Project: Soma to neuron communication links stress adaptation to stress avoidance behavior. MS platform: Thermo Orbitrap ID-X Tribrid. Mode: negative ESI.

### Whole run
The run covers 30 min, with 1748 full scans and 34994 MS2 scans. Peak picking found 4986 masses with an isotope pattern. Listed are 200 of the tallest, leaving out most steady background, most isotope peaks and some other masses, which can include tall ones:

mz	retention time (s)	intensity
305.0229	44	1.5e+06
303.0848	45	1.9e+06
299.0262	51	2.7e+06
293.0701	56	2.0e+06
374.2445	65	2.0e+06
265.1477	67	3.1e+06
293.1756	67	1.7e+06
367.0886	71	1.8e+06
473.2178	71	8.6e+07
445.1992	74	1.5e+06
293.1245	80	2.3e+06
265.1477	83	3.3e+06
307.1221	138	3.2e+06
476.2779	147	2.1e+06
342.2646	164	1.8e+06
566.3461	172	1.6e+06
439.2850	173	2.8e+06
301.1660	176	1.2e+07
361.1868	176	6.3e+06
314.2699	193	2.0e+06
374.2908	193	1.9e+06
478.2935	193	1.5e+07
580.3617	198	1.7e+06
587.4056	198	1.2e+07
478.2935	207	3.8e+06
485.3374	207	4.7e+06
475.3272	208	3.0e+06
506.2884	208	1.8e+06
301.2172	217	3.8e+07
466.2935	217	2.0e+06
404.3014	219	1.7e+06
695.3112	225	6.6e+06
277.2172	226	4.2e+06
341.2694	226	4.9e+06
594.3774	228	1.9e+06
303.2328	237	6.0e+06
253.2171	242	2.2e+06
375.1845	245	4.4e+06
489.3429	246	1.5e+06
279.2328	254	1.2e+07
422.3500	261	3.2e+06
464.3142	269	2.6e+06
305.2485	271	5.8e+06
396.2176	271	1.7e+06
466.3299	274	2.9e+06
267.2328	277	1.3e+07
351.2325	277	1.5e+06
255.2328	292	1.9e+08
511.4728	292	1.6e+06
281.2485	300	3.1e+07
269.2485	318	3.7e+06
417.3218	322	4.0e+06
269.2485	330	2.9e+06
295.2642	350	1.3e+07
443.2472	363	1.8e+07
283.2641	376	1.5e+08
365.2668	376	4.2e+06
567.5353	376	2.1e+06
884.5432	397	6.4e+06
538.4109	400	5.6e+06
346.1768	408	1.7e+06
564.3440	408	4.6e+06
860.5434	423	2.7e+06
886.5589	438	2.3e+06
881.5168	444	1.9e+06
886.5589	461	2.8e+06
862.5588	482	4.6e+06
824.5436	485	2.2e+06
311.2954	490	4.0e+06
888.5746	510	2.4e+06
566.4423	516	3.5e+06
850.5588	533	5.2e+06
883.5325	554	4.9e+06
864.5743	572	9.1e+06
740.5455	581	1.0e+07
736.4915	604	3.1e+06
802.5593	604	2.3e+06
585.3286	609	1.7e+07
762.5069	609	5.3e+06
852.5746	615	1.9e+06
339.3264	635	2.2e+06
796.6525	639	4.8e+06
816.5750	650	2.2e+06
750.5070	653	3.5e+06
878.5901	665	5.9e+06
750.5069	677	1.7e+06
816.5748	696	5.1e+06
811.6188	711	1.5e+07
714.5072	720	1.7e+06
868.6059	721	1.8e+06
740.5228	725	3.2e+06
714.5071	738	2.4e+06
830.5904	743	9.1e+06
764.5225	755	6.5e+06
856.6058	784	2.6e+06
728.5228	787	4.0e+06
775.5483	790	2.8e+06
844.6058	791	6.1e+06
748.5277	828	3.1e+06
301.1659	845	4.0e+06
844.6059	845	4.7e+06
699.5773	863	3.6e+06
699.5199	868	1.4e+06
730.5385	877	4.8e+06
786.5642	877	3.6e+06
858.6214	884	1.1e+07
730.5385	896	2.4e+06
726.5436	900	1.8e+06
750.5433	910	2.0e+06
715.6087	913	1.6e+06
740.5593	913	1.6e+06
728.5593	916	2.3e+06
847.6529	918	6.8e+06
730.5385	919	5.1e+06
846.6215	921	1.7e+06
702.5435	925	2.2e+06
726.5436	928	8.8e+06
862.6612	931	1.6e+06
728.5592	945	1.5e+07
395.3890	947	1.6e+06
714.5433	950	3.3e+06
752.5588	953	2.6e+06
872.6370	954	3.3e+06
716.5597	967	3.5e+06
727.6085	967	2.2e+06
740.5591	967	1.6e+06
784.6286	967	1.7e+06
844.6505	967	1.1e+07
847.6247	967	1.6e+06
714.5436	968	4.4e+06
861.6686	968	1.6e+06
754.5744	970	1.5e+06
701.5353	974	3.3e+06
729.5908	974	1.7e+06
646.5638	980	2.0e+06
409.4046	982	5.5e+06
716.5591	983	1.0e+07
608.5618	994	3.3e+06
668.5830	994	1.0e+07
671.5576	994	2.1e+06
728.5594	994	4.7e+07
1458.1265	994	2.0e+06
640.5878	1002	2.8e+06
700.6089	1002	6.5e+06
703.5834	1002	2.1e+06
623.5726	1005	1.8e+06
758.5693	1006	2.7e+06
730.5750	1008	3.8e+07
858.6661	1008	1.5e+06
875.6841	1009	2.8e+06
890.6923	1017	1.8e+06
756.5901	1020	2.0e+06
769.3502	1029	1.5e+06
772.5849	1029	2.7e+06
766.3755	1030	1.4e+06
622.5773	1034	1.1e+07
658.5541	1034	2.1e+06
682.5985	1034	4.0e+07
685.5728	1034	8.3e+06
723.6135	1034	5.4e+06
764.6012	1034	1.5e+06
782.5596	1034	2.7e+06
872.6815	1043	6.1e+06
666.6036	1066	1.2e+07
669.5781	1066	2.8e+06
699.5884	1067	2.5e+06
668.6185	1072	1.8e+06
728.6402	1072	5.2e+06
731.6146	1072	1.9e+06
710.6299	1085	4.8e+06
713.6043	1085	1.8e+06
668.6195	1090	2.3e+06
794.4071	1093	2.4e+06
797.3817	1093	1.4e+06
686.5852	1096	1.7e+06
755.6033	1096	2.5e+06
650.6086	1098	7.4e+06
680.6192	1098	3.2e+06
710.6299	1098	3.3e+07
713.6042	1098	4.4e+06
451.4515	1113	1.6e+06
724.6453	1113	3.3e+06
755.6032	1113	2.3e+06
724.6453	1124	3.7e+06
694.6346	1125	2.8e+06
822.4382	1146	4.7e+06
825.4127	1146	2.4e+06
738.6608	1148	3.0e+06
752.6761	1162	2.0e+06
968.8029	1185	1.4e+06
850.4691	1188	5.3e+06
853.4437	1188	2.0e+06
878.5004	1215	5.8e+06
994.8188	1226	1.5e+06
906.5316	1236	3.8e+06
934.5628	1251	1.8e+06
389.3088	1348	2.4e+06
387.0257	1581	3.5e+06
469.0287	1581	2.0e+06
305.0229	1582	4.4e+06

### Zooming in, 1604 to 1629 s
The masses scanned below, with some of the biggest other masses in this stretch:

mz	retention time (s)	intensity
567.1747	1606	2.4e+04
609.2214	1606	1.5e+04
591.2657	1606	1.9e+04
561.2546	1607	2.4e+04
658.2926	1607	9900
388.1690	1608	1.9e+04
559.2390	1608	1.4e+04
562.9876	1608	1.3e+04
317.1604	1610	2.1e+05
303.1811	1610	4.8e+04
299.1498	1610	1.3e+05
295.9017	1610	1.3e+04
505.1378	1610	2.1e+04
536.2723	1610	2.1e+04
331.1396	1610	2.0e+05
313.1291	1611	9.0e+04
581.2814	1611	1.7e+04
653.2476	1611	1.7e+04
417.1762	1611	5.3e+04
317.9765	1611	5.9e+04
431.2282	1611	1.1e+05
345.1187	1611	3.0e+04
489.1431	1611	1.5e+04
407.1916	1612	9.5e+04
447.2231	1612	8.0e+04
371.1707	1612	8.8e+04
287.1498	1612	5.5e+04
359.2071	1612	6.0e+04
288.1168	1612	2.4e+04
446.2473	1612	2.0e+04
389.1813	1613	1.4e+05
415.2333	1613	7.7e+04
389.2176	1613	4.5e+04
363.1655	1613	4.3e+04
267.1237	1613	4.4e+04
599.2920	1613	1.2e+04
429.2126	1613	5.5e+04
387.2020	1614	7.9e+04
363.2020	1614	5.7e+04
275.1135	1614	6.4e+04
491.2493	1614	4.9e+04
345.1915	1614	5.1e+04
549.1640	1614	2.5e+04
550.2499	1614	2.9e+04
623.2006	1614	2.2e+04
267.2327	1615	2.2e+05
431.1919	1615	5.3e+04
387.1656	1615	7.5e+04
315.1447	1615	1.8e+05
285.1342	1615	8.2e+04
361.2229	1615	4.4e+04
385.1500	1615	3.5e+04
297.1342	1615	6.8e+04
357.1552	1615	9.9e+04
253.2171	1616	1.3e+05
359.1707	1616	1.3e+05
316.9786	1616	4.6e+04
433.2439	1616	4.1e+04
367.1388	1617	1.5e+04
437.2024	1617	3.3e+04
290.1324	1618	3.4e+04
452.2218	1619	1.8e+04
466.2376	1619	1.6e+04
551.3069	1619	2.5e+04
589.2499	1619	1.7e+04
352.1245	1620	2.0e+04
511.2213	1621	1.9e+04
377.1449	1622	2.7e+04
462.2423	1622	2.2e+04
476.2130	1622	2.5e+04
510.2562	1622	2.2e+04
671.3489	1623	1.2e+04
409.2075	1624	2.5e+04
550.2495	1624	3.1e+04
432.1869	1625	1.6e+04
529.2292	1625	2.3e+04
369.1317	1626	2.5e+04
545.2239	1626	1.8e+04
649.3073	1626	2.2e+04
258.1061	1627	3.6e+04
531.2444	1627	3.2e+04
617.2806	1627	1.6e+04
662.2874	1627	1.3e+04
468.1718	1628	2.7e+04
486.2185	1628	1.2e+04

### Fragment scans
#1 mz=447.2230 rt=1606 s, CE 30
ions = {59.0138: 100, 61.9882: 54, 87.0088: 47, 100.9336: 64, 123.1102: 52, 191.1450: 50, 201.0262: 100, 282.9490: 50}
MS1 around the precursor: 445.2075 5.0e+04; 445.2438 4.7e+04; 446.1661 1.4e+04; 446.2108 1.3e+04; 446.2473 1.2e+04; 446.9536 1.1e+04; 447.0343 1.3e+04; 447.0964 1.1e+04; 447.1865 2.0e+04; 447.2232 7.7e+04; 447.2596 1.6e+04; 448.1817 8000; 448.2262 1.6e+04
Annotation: Tentative composition C21H35O10-. This scan alone may not settle the call. (p = 0.71).
Peak assignments: m/z 59.0138 C2H3O2-; m/z 87.0088 C3H3O3-; m/z 191.1450 C13H19O-

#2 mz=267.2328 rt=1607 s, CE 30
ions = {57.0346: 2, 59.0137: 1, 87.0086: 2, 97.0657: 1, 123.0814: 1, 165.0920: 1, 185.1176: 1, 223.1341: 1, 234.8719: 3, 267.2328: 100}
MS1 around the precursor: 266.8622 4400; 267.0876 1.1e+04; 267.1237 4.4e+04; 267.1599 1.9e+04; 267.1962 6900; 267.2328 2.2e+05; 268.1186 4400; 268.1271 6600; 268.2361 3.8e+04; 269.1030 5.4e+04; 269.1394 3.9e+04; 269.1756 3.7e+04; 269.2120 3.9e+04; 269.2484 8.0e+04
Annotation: Ion formula C17H31O2-; adduct and structure open.

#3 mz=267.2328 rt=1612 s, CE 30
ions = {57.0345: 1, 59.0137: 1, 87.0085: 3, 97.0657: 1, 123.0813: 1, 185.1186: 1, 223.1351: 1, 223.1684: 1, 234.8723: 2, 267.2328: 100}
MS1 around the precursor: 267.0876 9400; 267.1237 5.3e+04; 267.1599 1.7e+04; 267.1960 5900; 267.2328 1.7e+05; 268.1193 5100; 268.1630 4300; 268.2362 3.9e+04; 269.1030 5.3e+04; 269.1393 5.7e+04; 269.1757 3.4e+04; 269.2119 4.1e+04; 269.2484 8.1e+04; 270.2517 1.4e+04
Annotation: Ion formula C17H31O2-; adduct and structure open. This scan alone may not settle the call.

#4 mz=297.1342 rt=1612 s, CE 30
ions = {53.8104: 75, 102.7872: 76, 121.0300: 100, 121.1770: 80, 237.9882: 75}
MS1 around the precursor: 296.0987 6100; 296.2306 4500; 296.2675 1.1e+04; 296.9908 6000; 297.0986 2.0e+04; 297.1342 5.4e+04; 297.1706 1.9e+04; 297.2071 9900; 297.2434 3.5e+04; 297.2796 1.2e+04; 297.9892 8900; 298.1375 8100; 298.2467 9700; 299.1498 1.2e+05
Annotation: Tentative composition C15H21O6-. This scan alone may not settle the call. The spectrum may be mixed.

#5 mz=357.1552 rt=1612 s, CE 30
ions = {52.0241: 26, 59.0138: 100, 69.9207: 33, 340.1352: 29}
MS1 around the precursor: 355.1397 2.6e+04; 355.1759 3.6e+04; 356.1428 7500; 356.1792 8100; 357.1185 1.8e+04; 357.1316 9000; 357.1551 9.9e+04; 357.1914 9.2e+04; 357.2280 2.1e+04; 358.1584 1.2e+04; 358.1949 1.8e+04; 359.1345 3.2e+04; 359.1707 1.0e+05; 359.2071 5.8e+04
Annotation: Ion formula C17H25O8-; adduct and structure open. This scan alone may not settle the call. (p = 0.95) The spectrum may be mixed.
Peak assignments: m/z 59.0138 C2H3O2-

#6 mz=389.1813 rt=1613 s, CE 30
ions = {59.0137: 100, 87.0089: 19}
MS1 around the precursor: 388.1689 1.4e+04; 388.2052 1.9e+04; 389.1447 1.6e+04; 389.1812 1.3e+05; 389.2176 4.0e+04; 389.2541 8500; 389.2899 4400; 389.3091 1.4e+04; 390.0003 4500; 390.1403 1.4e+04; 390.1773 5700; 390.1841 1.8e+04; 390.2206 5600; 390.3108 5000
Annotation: Tentative composition C18H29O9-. (p = 0.67).
Peak assignments: m/z 59.0137 C2H3O2-; m/z 87.0089 C3H3O3-

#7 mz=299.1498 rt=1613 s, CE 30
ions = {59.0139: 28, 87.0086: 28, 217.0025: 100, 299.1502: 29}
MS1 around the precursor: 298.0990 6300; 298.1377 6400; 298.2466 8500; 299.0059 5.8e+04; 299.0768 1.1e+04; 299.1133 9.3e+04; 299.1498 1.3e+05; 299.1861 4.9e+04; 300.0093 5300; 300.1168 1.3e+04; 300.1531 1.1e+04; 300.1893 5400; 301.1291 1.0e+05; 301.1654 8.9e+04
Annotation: Tentative composition C15H23O6-. Another ion of the same compound would help confirm this. The spectrum may be mixed.

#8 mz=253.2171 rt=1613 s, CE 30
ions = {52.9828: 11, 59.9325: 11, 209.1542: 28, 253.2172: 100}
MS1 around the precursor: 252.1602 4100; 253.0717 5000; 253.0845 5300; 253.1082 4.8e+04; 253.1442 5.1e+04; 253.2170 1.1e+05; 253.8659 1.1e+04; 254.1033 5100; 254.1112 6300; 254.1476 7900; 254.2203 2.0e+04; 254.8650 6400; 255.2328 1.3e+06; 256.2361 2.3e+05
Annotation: C16H29O2-; most likely C16H30O2 as [M-H]-. No structure assigned. (p = 0.75) The spectrum may be mixed.
Peak assignments: m/z 209.1542 C13H21O2- loss of C3H8; m/z 253.2172 precursor

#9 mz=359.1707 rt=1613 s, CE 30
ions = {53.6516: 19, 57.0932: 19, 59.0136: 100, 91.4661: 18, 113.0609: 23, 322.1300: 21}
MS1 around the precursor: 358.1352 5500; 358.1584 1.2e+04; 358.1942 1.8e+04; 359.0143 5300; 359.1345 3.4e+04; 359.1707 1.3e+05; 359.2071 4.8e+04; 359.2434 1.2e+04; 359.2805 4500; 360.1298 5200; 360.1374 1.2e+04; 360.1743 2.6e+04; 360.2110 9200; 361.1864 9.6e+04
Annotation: Ion formula C17H27O8-; adduct and structure open. (p = 0.91).
Peak assignments: m/z 59.0136 C2H3O2-; m/z 113.0609 C6H9O2-

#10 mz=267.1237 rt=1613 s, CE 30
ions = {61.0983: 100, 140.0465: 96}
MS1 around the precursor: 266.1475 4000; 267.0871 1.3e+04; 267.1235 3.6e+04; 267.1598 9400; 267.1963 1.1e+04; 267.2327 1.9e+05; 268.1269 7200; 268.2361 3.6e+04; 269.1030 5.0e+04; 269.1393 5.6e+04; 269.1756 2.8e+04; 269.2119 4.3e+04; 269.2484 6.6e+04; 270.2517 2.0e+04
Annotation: Tentative composition C14H19O5-. Another ion of the same compound would help confirm this. The spectrum may be mixed.

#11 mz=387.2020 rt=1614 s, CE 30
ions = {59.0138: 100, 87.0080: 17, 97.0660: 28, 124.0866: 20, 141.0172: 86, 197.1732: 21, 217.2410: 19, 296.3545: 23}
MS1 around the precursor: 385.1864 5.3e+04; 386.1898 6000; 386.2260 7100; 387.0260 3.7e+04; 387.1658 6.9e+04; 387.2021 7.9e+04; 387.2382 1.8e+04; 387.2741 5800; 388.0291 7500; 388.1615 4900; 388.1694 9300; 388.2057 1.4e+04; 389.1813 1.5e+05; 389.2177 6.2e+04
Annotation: Tentative composition C19H31O8-. This scan alone may not settle the call. Much of the strong signal is not assigned to this ion. The spectrum may be mixed.

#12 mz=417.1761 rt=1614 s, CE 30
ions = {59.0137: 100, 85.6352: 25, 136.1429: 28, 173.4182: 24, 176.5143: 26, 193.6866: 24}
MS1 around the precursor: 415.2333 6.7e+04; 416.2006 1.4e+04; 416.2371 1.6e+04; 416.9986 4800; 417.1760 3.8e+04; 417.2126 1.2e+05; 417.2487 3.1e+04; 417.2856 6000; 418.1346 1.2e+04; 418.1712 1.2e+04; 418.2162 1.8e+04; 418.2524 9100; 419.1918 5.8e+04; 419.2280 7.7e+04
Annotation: Ion formula C19H29O10-; adduct and structure open. This scan alone may not settle the call. Much of the strong signal is not assigned to this ion. The spectrum may be mixed.

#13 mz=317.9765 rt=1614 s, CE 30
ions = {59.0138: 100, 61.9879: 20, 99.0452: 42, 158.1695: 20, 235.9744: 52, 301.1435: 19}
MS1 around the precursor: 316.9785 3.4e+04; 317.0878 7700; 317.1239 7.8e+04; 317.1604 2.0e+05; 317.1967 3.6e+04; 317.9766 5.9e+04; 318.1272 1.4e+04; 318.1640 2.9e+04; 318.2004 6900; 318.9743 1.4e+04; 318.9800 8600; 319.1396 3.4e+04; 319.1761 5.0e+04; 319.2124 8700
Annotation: No formula scored well. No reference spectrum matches. The spectrum may be mixed.

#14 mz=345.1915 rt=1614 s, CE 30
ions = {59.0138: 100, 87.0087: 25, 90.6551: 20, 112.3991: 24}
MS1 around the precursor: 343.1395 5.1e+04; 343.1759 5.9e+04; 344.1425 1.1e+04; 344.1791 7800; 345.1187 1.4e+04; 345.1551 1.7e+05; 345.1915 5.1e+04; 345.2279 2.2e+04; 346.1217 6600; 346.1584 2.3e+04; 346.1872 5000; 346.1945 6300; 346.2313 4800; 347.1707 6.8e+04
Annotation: Tentative composition C17H29O7-. (p = 0.62) The spectrum may be mixed.
Peak assignments: m/z 59.0138 C2H3O2-; m/z 87.0087 C3H3O3-

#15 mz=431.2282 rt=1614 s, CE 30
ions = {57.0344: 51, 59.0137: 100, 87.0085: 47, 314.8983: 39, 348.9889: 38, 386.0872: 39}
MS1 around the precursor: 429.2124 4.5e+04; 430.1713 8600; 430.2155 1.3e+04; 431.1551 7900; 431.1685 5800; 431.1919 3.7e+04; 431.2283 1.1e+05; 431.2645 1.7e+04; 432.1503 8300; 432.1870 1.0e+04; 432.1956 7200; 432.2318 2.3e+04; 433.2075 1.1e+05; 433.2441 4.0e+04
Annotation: Ion formula C21H35O9-; adduct and structure open. (p = 1.00).
Peak assignments: m/z 57.0344 C3H5O-; m/z 59.0137 C2H3O2-; m/z 87.0085 C3H3O3-

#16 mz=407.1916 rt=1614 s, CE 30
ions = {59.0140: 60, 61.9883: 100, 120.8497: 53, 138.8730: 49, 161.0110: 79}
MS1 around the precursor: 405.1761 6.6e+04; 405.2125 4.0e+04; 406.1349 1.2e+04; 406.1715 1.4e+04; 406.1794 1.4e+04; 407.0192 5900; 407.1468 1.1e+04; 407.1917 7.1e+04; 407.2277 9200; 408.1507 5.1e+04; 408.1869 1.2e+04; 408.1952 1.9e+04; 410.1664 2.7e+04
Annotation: Tentative composition C18H31O10-. This scan alone may not settle the call. Much of the strong signal is not assigned to this ion.

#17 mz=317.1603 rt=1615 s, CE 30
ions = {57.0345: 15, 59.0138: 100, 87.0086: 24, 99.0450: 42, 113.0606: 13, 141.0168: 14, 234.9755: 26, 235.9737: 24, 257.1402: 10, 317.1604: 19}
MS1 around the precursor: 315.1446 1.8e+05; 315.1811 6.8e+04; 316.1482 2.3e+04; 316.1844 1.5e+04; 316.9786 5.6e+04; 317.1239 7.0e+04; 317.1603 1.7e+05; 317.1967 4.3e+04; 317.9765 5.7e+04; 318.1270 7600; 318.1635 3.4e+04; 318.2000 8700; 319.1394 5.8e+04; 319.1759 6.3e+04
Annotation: Tentative composition C15H25O7-. (p = 0.84).
Peak assignments: m/z 57.0345 C3H5O-; m/z 59.0138 C2H3O2-; m/z 87.0086 C3H3O3-; m/z 99.0450 C5H7O2-; m/z 113.0606 C6H9O2-; m/z 257.1402 C13H21O5- loss of C2H4O2; m/z 317.1604 precursor

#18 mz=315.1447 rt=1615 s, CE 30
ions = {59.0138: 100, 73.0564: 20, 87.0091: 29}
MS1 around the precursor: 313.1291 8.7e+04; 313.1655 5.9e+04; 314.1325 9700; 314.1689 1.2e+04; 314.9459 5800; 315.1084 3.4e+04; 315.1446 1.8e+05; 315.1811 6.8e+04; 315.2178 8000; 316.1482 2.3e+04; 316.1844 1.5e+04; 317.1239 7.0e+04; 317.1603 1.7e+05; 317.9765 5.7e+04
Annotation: Tentative composition C15H23O7-. This scan alone may not settle the call. (p = 0.71).
Peak assignments: m/z 59.0138 C2H3O2-; m/z 87.0091 C3H3O3-

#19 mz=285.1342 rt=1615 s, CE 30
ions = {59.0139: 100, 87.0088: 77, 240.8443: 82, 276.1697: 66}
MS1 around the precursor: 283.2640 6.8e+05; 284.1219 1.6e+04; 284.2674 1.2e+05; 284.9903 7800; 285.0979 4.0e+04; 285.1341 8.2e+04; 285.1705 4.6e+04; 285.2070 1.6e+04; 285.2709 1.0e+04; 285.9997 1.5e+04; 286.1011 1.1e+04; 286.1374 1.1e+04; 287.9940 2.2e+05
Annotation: Tentative composition C14H21O6-. (p = 0.89) The spectrum may be mixed.
Peak assignments: m/z 59.0139 C2H3O2-; m/z 87.0088 C3H3O3- loss of C11H18O3

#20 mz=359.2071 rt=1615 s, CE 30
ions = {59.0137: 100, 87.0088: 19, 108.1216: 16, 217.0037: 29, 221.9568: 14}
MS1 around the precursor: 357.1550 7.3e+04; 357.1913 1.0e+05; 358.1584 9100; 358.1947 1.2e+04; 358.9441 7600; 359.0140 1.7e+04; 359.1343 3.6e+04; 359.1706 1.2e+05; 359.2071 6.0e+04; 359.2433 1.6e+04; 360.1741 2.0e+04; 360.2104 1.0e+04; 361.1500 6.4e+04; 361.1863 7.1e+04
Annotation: Ion formula C18H31O7-; adduct and structure open. (p = 0.95).
Peak assignments: m/z 59.0137 C2H3O2-; m/z 87.0088 C3H3O3-

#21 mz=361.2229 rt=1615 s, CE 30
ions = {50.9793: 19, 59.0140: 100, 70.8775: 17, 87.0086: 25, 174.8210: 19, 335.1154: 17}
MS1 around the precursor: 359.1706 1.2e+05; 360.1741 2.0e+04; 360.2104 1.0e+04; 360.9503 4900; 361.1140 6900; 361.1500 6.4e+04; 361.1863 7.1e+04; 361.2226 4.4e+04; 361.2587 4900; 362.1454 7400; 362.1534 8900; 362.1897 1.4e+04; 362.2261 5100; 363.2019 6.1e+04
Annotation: Tentative composition C18H33O7-. (p = 0.59) The spectrum may be mixed.
Peak assignments: m/z 59.0140 C2H3O2-; m/z 87.0086 C3H3O3-

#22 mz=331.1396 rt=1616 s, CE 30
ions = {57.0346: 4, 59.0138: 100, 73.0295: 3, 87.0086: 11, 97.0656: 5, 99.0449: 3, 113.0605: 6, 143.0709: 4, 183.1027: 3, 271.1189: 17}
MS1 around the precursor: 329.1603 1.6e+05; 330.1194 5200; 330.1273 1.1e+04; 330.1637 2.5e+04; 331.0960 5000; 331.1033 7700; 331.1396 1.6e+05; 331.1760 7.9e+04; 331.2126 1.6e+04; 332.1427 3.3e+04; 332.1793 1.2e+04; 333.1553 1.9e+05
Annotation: Ion formula C15H23O8-; adduct and structure open. (p = 0.99).
Peak assignments: m/z 59.0138 C2H3O2-; m/z 87.0086 C3H3O3-; m/z 97.0656 C6H9O-; m/z 113.0605 C6H9O2-; m/z 271.1189 C13H19O6- loss of C2H4O2

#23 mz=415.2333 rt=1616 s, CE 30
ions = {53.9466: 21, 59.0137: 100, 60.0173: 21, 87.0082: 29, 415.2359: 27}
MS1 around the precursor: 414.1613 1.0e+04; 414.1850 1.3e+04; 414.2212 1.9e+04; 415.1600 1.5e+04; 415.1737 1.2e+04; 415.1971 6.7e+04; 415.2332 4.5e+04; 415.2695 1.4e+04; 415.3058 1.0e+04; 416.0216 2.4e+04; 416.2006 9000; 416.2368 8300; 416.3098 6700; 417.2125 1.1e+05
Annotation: Ion formula C21H35O8-; adduct and structure open. (p = 0.94).
Peak assignments: m/z 59.0137 C2H3O2-; m/z 87.0082 C3H3O3-; m/z 415.2359 precursor

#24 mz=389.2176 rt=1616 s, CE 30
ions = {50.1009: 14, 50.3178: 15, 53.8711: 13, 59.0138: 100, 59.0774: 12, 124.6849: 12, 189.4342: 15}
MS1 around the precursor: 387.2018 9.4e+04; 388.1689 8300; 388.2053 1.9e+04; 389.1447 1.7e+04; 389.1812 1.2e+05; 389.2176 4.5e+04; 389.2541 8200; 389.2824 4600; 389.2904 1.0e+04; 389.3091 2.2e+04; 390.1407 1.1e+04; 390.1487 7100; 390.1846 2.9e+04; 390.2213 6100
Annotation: Ion formula C19H33O8-; adduct and structure open. This scan alone may not settle the call. (p = 0.97) The spectrum may be mixed.
Peak assignments: m/z 59.0138 C2H3O2-

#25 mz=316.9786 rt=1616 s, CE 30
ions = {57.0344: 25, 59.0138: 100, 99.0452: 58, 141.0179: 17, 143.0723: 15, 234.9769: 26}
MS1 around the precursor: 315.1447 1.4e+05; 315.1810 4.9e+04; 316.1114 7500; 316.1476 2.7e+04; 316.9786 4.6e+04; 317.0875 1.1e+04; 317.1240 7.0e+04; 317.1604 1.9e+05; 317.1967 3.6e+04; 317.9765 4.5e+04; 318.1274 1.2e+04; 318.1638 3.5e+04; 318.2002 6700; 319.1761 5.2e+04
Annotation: Reads as salt cluster ion (C2H11O9Na6-). (p = 0.93) The spectrum may be mixed.

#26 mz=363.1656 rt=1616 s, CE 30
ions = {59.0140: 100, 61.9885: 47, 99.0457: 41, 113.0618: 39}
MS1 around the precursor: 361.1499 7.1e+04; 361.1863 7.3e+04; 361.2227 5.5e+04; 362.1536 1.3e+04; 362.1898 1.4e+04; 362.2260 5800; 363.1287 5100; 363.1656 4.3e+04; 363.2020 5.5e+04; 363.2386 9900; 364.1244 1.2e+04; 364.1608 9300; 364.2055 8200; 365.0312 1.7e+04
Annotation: Tentative composition C16H27O9-. This scan alone may not settle the call. (p = 0.88) The spectrum may be mixed.
Peak assignments: m/z 59.0140 C2H3O2-; m/z 99.0457 C5H7O2-

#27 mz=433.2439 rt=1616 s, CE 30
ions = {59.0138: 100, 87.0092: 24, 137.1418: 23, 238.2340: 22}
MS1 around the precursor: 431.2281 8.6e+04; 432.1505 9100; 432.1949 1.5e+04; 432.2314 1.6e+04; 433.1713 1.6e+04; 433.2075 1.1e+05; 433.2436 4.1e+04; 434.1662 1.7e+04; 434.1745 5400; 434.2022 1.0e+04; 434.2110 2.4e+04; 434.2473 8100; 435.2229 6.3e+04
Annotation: Tentative composition C21H37O9-. Another ion of the same compound would help confirm this. (p = 0.82) The spectrum may be mixed.
Peak assignments: m/z 59.0138 C2H3O2-; m/z 87.0092 C3H3O3-

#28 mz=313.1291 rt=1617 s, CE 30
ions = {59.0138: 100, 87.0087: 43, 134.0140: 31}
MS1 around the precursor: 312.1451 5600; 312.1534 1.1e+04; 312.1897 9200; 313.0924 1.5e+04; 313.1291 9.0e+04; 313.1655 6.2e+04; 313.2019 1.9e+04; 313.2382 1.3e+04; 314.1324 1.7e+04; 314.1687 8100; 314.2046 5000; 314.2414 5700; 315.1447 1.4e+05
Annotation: Tentative composition C15H21O7-. This scan alone may not settle the call. (p = 0.74) The spectrum may be mixed.
Peak assignments: m/z 59.0138 C2H3O2-; m/z 87.0087 C3H3O3-

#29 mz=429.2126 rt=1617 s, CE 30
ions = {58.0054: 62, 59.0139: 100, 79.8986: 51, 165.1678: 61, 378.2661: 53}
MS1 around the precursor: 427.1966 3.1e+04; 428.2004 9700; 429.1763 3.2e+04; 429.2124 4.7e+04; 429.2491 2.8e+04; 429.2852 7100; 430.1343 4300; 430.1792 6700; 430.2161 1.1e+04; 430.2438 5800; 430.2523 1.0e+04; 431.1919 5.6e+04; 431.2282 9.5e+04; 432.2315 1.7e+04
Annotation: Tentative composition C21H33O9-. Another ion of the same compound would help confirm this. Much of the strong signal is not assigned to this ion. The spectrum may be mixed.

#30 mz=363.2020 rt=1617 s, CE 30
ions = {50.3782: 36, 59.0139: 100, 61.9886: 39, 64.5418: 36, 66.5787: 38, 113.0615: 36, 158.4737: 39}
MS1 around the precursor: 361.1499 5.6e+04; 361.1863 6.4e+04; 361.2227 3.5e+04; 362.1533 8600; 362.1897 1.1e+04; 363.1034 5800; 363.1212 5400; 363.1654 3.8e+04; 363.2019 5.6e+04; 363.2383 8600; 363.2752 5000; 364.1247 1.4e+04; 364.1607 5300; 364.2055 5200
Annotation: Tentative composition C17H31O8-. Much of the strong signal is not assigned to this ion. The spectrum may be mixed.

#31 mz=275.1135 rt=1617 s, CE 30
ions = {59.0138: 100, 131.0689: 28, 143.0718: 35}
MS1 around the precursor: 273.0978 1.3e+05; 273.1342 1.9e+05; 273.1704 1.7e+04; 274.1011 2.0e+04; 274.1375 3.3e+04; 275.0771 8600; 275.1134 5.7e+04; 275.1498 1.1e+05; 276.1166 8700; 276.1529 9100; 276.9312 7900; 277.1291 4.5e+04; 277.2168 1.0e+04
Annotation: C12H19O7-; most likely C12H20O7 as [M-H]-. No structure assigned. (p = 0.74) The spectrum may be mixed.
Peak assignments: m/z 59.0138 C2H3O2-; m/z 143.0718 C7H11O3- loss of C5H8O4

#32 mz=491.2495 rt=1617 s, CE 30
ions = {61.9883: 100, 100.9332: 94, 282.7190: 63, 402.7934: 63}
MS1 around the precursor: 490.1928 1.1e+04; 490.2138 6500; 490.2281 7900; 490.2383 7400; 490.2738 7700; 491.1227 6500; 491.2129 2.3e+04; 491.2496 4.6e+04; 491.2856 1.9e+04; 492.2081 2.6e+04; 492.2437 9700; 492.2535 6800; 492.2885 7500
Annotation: Tentative composition C23H39O11-. Another ion of the same compound would help confirm this. Much of the strong signal is not assigned to this ion. The spectrum may be mixed.

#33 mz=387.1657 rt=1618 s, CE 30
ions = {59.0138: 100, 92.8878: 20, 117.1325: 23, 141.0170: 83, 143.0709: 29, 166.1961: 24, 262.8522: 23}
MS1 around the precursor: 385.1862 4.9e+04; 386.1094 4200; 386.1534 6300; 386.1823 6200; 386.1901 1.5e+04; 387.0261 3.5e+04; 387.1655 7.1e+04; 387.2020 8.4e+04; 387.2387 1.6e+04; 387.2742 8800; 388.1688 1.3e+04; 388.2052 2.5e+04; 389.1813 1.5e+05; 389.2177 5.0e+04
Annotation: Ion formula C18H27O9-; adduct and structure open. This scan alone may not settle the call. The spectrum may be mixed.

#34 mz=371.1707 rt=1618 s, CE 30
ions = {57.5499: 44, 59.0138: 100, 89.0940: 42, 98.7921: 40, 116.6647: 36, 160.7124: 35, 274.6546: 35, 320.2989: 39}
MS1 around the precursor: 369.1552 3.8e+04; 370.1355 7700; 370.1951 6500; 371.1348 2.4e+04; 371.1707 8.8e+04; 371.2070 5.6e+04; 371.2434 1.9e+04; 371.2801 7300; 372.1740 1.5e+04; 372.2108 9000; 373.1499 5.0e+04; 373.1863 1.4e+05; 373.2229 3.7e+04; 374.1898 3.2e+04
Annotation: Tentative composition C18H27O8-. Much of the strong signal is not assigned to this ion. The spectrum may be mixed.

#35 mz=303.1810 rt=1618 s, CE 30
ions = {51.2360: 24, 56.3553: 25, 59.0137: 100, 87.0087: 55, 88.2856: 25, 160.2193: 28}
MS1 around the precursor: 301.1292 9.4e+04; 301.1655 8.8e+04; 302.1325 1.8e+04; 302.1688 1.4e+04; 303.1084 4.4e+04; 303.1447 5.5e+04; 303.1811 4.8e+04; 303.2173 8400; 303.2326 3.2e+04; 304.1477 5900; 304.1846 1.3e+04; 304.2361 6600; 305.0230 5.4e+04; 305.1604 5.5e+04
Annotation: Tentative composition C15H27O6-. (p = 0.60) The spectrum may be mixed.
Peak assignments: m/z 59.0137 C2H3O2-; m/z 87.0087 C3H3O3-

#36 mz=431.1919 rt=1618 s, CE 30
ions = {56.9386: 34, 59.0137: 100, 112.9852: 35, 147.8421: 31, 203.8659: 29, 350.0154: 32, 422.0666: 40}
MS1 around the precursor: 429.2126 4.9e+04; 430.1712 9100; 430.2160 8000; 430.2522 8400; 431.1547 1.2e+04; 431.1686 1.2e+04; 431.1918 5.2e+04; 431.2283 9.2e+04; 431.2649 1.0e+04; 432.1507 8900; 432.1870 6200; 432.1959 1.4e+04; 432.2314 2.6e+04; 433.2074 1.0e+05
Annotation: Tentative composition C20H31O10-. This scan alone may not settle the call. Much of the strong signal is not assigned to this ion. The spectrum may be mixed.

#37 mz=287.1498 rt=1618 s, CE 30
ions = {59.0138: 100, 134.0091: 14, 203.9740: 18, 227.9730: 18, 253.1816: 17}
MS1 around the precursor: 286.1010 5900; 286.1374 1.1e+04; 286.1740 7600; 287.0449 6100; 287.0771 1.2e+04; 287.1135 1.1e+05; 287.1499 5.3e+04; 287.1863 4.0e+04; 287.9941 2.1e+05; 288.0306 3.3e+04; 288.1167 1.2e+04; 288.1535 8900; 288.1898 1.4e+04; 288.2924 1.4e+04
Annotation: Tentative composition C14H23O6-. (p = 0.55) The spectrum may be mixed.
Peak assignments: m/z 59.0138 C2H3O2-

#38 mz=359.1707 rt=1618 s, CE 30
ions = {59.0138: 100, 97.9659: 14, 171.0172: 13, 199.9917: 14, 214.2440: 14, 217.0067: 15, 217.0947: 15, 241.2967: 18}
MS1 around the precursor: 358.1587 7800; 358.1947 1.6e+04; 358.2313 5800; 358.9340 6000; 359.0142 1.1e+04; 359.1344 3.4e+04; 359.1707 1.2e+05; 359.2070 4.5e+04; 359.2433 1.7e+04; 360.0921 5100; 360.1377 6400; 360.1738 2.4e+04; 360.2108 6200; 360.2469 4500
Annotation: Tentative composition C17H27O8-. This scan alone may not settle the call.

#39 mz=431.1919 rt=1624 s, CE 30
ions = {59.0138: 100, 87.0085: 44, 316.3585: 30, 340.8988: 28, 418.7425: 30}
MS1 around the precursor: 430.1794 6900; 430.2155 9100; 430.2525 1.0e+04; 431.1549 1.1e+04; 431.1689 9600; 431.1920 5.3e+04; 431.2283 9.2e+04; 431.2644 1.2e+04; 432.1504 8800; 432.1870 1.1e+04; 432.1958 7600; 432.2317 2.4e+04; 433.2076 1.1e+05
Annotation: Tentative composition C20H31O10-. (p = 0.64) The spectrum may be mixed.
Peak assignments: m/z 59.0138 C2H3O2-; m/z 87.0085 C3H3O3-

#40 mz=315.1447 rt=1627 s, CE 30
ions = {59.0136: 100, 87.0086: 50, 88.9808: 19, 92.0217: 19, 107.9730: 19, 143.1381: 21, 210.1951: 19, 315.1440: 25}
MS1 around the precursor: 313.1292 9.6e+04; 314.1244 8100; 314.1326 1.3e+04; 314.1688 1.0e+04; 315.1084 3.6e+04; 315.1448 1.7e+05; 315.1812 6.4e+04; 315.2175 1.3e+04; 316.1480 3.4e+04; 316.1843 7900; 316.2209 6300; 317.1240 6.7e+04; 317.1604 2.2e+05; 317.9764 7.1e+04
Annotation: Ion formula C15H23O7-; adduct and structure open. This scan alone may not settle the call. (p = 0.91).
Peak assignments: m/z 59.0136 C2H3O2-; m/z 87.0086 C3H3O3-; m/z 315.1440 precursor

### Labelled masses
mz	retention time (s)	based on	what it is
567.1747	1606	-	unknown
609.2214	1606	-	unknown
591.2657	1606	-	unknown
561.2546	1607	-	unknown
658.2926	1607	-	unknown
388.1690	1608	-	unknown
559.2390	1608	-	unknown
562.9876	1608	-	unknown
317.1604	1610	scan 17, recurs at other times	tentatively C15H25O7- (perhaps background, or a peak's tail)
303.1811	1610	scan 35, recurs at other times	tentatively C15H27O6- (the spectrum may be mixed) (perhaps background, or a peak's tail)
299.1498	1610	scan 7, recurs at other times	tentatively C15H23O6- (the spectrum may be mixed) (perhaps background, or a peak's tail)
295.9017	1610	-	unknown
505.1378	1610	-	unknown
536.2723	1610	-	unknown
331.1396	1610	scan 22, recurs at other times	C15H23O8- (perhaps background, or a peak's tail)
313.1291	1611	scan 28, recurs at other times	tentatively C15H21O7- (the spectrum may be mixed) (perhaps background, or a peak's tail)
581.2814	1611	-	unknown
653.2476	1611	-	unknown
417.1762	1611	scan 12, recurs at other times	probably C19H29O10- (the spectrum may be mixed) (perhaps background, or a peak's tail)
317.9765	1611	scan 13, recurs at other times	unknown (perhaps background, or a peak's tail)
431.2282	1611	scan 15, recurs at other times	C21H35O9- (perhaps background, or a peak's tail)
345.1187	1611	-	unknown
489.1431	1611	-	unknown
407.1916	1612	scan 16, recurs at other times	tentatively C18H31O10- (the spectrum may be mixed) (perhaps background, or a peak's tail)
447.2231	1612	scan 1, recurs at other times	tentatively C21H35O10- (perhaps background, or a peak's tail)
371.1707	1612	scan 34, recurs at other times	tentatively C18H27O8- (the spectrum may be mixed) (perhaps background, or a peak's tail)
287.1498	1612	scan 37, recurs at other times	tentatively C14H23O6- (the spectrum may be mixed) (perhaps background, or a peak's tail)
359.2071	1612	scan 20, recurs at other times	C18H31O7- (perhaps background, or a peak's tail)
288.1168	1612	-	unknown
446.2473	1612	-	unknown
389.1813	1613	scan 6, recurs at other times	tentatively C18H29O9- (perhaps background, or a peak's tail)
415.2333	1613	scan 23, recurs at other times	C21H35O8- (perhaps background, or a peak's tail)
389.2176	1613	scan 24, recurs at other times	probably C19H33O8- (the spectrum may be mixed) (perhaps background, or a peak's tail)
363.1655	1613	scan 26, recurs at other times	tentatively C16H27O9- (the spectrum may be mixed) (perhaps background, or a peak's tail)
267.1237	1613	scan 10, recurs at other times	tentatively C14H19O5- (the spectrum may be mixed) (perhaps background, or a peak's tail)
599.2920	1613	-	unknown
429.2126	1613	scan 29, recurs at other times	tentatively C21H33O9- (the spectrum may be mixed) (perhaps background, or a peak's tail)
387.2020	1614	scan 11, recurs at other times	tentatively C19H31O8- (the spectrum may be mixed) (perhaps background, or a peak's tail)
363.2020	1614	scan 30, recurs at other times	tentatively C17H31O8- (the spectrum may be mixed) (perhaps background, or a peak's tail)
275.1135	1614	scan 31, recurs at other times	probably C12H20O7 [M-H]- (the spectrum may be mixed) (perhaps background, or a peak's tail)
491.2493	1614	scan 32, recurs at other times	tentatively C23H39O11- (the spectrum may be mixed) (perhaps background, or a peak's tail)
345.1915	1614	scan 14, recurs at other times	tentatively C17H29O7- (the spectrum may be mixed) (perhaps background, or a peak's tail)
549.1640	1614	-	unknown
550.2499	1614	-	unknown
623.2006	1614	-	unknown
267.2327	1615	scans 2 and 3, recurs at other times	probably C17H31O2- (perhaps background, or a peak's tail)
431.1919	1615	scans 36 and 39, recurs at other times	tentatively C20H31O10- (the spectrum may be mixed) (perhaps background, or a peak's tail)
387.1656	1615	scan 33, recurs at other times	probably C18H27O9- (the spectrum may be mixed) (perhaps background, or a peak's tail)
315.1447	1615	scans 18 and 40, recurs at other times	tentatively C15H23O7- (perhaps background, or a peak's tail)
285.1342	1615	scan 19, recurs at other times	tentatively C14H21O6- (the spectrum may be mixed) (perhaps background, or a peak's tail)
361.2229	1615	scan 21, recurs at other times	tentatively C18H33O7- (the spectrum may be mixed) (perhaps background, or a peak's tail)
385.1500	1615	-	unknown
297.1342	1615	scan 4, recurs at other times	tentatively C15H21O6- (the spectrum may be mixed) (perhaps background, or a peak's tail)
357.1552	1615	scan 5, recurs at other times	probably C17H25O8- (the spectrum may be mixed) (perhaps background, or a peak's tail)
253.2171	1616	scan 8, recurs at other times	probably C16H30O2 [M-H]- (the spectrum may be mixed) (perhaps background, or a peak's tail)
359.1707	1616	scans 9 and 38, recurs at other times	C17H27O8- (perhaps background, or a peak's tail)
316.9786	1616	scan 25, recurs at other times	probably a salt cluster ion (perhaps background, or a peak's tail)
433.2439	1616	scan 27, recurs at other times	tentatively C21H37O9- (the spectrum may be mixed) (perhaps background, or a peak's tail)
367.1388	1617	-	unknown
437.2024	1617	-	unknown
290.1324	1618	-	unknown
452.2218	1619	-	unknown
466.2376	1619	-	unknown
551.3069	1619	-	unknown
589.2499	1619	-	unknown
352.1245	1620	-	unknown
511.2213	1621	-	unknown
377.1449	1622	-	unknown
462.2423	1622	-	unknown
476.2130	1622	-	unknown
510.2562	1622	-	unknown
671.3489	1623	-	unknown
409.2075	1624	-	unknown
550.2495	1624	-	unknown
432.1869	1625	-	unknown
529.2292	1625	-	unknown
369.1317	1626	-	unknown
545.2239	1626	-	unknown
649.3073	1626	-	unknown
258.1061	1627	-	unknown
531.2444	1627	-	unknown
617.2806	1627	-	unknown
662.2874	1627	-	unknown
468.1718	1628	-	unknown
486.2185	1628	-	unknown